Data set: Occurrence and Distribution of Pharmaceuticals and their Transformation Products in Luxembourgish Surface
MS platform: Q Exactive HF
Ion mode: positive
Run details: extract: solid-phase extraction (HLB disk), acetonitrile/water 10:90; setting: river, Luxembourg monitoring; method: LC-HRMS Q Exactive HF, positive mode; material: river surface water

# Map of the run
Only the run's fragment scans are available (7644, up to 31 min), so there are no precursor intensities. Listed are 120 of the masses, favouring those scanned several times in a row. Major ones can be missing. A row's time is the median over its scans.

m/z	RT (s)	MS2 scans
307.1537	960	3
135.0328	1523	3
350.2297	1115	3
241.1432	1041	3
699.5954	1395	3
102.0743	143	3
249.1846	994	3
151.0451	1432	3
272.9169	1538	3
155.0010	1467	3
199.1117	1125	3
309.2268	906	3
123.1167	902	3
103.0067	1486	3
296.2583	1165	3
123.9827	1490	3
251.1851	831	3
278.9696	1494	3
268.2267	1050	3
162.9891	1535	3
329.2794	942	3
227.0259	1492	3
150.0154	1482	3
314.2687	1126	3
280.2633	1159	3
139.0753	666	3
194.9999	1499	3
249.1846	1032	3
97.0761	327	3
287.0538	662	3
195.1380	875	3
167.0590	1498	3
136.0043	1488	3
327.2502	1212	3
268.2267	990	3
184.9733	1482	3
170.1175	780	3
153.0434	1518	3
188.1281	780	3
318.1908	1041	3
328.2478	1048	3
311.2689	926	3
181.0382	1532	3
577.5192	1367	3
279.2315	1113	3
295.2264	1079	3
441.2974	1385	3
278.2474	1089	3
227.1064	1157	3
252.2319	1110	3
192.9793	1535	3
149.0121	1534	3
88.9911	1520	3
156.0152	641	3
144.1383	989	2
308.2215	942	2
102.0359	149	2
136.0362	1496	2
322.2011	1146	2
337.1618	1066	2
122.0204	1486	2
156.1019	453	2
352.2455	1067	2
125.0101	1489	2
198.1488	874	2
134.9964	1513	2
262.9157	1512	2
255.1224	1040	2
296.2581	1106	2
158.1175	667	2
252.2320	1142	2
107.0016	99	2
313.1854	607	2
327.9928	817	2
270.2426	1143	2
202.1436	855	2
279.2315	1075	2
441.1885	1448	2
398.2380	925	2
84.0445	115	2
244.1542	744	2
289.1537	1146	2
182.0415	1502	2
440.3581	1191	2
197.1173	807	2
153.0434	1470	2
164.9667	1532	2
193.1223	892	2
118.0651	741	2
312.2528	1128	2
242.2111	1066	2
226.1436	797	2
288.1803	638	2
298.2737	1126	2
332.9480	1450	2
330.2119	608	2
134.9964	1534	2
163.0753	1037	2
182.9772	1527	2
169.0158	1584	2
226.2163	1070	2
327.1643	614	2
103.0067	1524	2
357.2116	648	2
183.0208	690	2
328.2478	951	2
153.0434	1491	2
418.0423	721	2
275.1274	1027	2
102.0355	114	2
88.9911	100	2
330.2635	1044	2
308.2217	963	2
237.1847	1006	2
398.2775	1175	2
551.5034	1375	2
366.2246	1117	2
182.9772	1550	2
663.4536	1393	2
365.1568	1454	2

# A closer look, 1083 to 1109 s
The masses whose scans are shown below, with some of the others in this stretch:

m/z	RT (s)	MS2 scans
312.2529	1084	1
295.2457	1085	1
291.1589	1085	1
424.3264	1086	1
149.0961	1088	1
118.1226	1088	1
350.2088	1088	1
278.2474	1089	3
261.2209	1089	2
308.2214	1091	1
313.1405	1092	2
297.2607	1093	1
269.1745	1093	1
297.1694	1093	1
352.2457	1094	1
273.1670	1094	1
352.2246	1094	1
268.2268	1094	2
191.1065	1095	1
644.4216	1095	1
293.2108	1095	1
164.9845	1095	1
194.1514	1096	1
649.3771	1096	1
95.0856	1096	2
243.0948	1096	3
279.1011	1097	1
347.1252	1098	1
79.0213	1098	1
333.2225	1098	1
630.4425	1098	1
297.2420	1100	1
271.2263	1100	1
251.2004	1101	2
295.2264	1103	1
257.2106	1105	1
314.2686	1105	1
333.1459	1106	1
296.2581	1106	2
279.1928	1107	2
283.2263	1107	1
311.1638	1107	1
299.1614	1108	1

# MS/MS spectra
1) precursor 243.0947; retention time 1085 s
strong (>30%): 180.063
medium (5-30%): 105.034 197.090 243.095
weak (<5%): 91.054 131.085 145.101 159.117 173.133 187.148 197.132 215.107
[M+H]+ of C8H13F3N2O3; best candidate, uncertain: N(6)-trifluoroacetyl-lysine, NC(CCCCNC(=O)C(F)(F)F)C(=O)O. Likely class: Carboxylic acids and derivatives.
Chance of each structure for C8H13F3N2O3 [M+H]+:
  N(6)-trifluoroacetyl-lysine, NC(CCCCNC(=O)C(F)(F)F)C(=O)O (0.60)
  other (0.40)
Peak formulas, by exact mass:
  105.034 C7H5O+
  180.063 C7H9F3NO+
  197.090 C7H12F3N2O+
  243.095 precursor

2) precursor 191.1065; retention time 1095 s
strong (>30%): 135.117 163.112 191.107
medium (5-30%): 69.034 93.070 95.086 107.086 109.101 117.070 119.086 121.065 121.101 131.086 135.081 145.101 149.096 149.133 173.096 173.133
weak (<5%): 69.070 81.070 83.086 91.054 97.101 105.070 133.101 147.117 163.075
Composition C12H15O2+; not identified further.
Peak formulas, by exact mass:
  69.034 C4H5O+
  69.070 C5H9+
  81.070 C6H9+
  83.086 C6H11+
  91.054 C7H7+
  93.070 C7H9+
  95.086 C7H11+
  105.070 C8H9+
  107.086 C8H11+
  109.101 C8H13+
  117.070 C9H9+
  119.086 C9H11+
  121.065 C8H9O+
  121.101 C9H13+
  131.086 C10H11+
  133.101 C10H13+
  135.081 C9H11O+
  135.117 C10H15+
  145.101 C11H13+
  147.117 C11H15+
  149.096 C10H13O+
  163.075 C10H11O2+
  163.112 C11H15O+
  173.096 C12H13O+
  191.107 precursor

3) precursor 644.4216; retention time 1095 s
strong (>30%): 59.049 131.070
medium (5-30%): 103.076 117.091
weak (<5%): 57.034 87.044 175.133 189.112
Ion C30H62NO13+, likely [M+NH4]+ of C30H58O13; structure open.
Peak formulas, by exact mass:
  59.049 C3H7O+
  103.076 C5H11O2+
  117.091 C6H13O2+
  131.070 C6H11O3+

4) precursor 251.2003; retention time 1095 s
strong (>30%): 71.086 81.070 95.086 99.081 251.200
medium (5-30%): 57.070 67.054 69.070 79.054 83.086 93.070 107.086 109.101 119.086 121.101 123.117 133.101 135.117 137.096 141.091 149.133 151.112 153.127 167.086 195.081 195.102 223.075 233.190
Composition C16H27O2+; not identified further.
Peak formulas, by exact mass:
  57.070 C4H9+
  67.054 C5H7+
  69.070 C5H9+
  71.086 C5H11+
  79.054 C6H7+
  81.070 C6H9+
  83.086 C6H11+
  93.070 C7H9+
  95.086 C7H11+
  99.081 C6H11O+
  107.086 C8H11+
  109.101 C8H13+
  119.086 C9H11+
  121.101 C9H13+
  123.117 C9H15+
  133.101 C10H13+
  135.117 C10H15+
  137.096 C9H13O+
  141.091 C8H13O2+
  149.133 C11H17+
  151.112 C10H15O+
  153.127 C10H17O+
  233.190 C16H25O+
  251.200 precursor

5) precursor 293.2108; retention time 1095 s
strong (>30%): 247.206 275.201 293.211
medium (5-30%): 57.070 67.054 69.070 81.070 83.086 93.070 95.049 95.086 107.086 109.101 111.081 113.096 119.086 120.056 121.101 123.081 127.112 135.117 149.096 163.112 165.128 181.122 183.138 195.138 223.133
Composition C18H29O3+; not identified further.
Peak formulas, by exact mass:
  57.070 C4H9+
  67.054 C5H7+
  69.070 C5H9+
  81.070 C6H9+
  83.086 C6H11+
  93.070 C7H9+
  95.049 C6H7O+
  95.086 C7H11+
  107.086 C8H11+
  109.101 C8H13+
  111.081 C7H11O+
  113.096 C7H13O+
  119.086 C9H11+
  121.101 C9H13+
  123.081 C8H11O+
  127.112 C8H15O+
  135.117 C10H15+
  149.096 C10H13O+
  163.112 C11H15O+
  165.128 C11H17O+
  181.122 C11H17O2+
  183.138 C11H19O2+
  195.138 C12H19O2+
  223.133 C13H19O3+
  247.206 C17H27O+
  275.201 C18H27O2+
  293.211 precursor

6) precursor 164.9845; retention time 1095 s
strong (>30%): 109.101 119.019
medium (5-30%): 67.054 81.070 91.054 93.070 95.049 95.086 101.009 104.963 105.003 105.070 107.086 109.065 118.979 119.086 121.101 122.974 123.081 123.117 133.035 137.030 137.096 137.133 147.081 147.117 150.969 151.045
Mass differences fit C2H2O to 122.974, C2H4O2 to 104.963. Formula: undetermined. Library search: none.

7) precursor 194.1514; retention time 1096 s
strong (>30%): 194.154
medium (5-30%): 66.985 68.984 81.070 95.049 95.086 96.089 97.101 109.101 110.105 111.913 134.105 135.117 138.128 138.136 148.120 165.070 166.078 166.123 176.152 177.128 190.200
Low-mass fragments fit 138.128 C9H16N+, 97.101 C7H13+. Formula: undetermined. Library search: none.

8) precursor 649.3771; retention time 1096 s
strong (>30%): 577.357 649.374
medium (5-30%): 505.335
Appears at about the same time as scan 3, and together they fit one molecule, C30H58O13, as [M+NH4]+ there and [M+Na]+ here. The ion is then C30H58NaO13+.

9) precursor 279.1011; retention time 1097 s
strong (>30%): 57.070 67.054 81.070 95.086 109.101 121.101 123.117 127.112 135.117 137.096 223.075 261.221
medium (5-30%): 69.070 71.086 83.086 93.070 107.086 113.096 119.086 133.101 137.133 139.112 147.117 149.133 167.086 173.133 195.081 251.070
Best ion formula, uncertain: C18H15O3+. A better scan would help confirm this.

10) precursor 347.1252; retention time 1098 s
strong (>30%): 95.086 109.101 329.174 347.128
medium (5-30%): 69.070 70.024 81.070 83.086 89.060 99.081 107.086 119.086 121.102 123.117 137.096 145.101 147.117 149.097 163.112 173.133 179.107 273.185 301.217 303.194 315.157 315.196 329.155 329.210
Composition C20H20NaO4+; not identified further. Another ion of the same compound would help confirm this.
Peak formulas, by exact mass:
  69.070 C5H9+
  81.070 C6H9+
  83.086 C6H11+
  95.086 C7H11+
  99.081 C6H11O+
  107.086 C8H11+
  109.101 C8H13+
  119.086 C9H11+
  121.102 C9H13+
  123.117 C9H15+
  137.096 C9H13O+
  145.101 C11H13+
  147.117 C11H15+
  149.097 C10H13O+
  163.112 C11H15O+
  173.133 C13H17+
  179.107 C11H15O2+
  347.128 precursor

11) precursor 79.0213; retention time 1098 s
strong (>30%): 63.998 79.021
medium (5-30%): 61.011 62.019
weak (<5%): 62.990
Dimethyl sulfoxide, C[S+](C)[O-]; C2H6OS, [M+H]+. No standard was run.
Chance of each structure for C2H6OS [M+H]+:
  Dimethyl sulfoxide, C[S+](C)[O-] (0.90)
  other (0.10)
Peak formulas, by exact mass:
  61.011 C2H5S+
  79.021 precursor

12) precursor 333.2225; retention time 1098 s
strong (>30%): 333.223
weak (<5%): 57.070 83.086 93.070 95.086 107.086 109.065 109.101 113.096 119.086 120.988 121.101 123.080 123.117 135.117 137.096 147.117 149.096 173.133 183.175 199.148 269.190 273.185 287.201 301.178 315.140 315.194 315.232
Low-mass fragments fit 173.133 C13H17+, 149.096 C10H13O+, 147.117 C11H15+, 135.117 C10H15+, 123.117 C9H15+, 121.101 C9H13+, 119.086 C9H11+, 113.096 C7H13O+, 109.101 C8H13+, 107.086 C8H11+, 95.086 C7H11+, 93.070 C7H9+, 83.086 C6H11+, 57.070 C4H9+. Formula: undetermined. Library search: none.

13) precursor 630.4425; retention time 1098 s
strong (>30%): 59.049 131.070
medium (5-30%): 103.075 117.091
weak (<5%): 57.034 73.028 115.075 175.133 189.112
Ion C30H64NO12+, likely [M+NH4]+ of C30H60O12; structure open.
Chance of each structure for C30H60O12 [M+NH4]+:
  CC(O)COC(C)COC(C)COC(C)COC(C)COC(C)COC(C)COC(C)COC(C)COC(C)C(=O)O (in silico) (0.11)
  CC(O)COC(C)COC(C)COC(C)COC(C)COC(C)COC(C)COC(C)COC(C)COCCC(=O)O (0.04)
  other (0.85)
Peak formulas, by exact mass:
  59.049 C3H7O+
  73.028 C3H5O2+
  103.075 C5H11O2+
  117.091 C6H13O2+
  131.070 C6H11O3+

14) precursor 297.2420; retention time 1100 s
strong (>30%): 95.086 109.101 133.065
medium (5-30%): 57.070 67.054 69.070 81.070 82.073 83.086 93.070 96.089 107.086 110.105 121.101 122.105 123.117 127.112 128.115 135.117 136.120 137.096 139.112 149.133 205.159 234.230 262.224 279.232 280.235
Composition C18H33O3+; not identified further.
Peak formulas, by exact mass:
  57.070 C4H9+
  67.054 C5H7+
  69.070 C5H9+
  81.070 C6H9+
  83.086 C6H11+
  93.070 C7H9+
  95.086 C7H11+
  107.086 C8H11+
  109.101 C8H13+
  121.101 C9H13+
  123.117 C9H15+
  127.112 C8H15O+
  133.065 C9H9O+
  135.117 C10H15+
  137.096 C9H13O+
  139.112 C9H15O+
  149.133 C11H17+
  279.232 C18H31O2+

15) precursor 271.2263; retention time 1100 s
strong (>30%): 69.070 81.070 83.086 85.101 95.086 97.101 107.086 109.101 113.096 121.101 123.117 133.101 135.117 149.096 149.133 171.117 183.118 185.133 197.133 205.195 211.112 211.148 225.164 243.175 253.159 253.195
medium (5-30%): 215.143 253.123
Best ion formula, uncertain: C16H31O3+.
Chance of each structure for C16H30O3 [M+H]+:
  CC1(O)CCC2C(C)(C)C(O)CCC2(C)C1CCO (0.15)
  other (0.85)
Peak formulas, by exact mass:
  69.070 C5H9+
  81.070 C6H9+
  83.086 C6H11+
  85.101 C6H13+
  95.086 C7H11+
  97.101 C7H13+
  107.086 C8H11+
  109.101 C8H13+
  113.096 C7H13O+
  121.101 C9H13+
  123.117 C9H15+
  133.101 C10H13+
  135.117 C10H15+
  149.096 C10H13O+
  149.133 C11H17+
  205.195 C15H25+

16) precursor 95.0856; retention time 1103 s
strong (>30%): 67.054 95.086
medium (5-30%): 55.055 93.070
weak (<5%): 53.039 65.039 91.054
Composition C7H11+; not identified further.
Peak formulas, by exact mass:
  55.055 C4H7+
  65.039 C5H5+
  67.054 C5H7+
  95.086 precursor

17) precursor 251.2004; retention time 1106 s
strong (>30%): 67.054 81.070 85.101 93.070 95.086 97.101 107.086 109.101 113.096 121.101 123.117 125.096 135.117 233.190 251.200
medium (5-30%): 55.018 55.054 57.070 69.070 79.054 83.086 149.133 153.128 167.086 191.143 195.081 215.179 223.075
Composition C16H27O2+; not identified further.
Peak formulas, by exact mass:
  55.018 C3H3O+
  55.054 C4H7+
  57.070 C4H9+
  67.054 C5H7+
  69.070 C5H9+
  79.054 C6H7+
  81.070 C6H9+
  83.086 C6H11+
  85.101 C6H13+
  93.070 C7H9+
  95.086 C7H11+
  97.101 C7H13+
  107.086 C8H11+
  109.101 C8H13+
  113.096 C7H13O+
  121.101 C9H13+
  123.117 C9H15+
  125.096 C8H13O+
  135.117 C10H15+
  149.133 C11H17+
  153.128 C10H17O+
  191.143 C13H19O+
  215.179 C16H23+
  233.190 C16H25O+
  251.200 precursor

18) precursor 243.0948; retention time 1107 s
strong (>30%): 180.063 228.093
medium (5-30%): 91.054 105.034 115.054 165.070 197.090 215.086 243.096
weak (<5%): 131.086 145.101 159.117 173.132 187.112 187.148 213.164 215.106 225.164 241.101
[M+H]+ of C8H13F3N2O3; best candidate, uncertain: N(6)-trifluoroacetyl-lysine, NC(CCCCNC(=O)C(F)(F)F)C(=O)O. Likely class: Carboxylic acids and derivatives. A better scan would help confirm this.
Chance of each structure for C8H13F3N2O3 [M+H]+:
  N(6)-trifluoroacetyl-lysine, NC(CCCCNC(=O)C(F)(F)F)C(=O)O (0.58)
  other (0.42)
Peak formulas, by exact mass:
  91.054 C7H7+
  105.034 C7H5O+
  180.063 C7H9F3NO+
  197.090 C7H12F3N2O+
  243.096 precursor

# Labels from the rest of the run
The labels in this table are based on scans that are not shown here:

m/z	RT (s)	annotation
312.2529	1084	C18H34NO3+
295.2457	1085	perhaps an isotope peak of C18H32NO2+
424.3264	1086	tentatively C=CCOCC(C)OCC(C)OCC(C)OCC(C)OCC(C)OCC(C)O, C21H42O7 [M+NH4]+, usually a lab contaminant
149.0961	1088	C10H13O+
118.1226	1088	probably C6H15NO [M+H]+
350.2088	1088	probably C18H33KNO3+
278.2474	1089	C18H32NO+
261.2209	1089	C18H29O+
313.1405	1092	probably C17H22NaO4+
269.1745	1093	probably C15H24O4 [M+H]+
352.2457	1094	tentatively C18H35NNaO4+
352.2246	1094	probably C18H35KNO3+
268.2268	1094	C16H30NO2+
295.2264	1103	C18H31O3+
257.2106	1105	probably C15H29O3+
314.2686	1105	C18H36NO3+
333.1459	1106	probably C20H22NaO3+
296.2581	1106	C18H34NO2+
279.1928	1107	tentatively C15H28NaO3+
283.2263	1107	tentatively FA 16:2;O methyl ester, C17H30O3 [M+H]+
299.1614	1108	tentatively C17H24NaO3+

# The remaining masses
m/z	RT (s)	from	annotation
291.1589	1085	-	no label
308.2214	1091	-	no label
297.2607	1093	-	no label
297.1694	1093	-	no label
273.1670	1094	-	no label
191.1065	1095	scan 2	C12H15O2+
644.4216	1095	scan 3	probably C30H58O13 [M+NH4]+
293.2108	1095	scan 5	C18H29O3+
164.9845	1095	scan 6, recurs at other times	no label (perhaps background, or a peak's tail)
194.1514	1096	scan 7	no label
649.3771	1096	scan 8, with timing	probably [M+Na]+ of the molecule that gives 644.4216 (C30H58O13)
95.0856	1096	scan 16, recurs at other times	C7H11+ (perhaps background, or a peak's tail)
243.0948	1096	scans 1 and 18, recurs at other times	tentatively N(6)-trifluoroacetyl-lysine, C8H13F3N2O3 [M+H]+ (perhaps background, or a peak's tail)
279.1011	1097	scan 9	tentatively C18H15O3+
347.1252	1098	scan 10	probably C20H20NaO4+
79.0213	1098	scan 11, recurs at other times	Dimethyl sulfoxide, C2H6OS [M+H]+, usually a lab contaminant (perhaps background, or a peak's tail)
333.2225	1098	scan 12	no label
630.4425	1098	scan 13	probably C30H60O12 [M+NH4]+
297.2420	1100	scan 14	C18H33O3+
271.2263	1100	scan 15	tentatively C16H31O3+
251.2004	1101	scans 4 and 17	C16H27O2+
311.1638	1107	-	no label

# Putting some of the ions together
- At 1095 s, 2 masses probably come from one molecule, C30H58O13: 644.4216 [M+NH4]+ and 649.3771 [M+Na]+.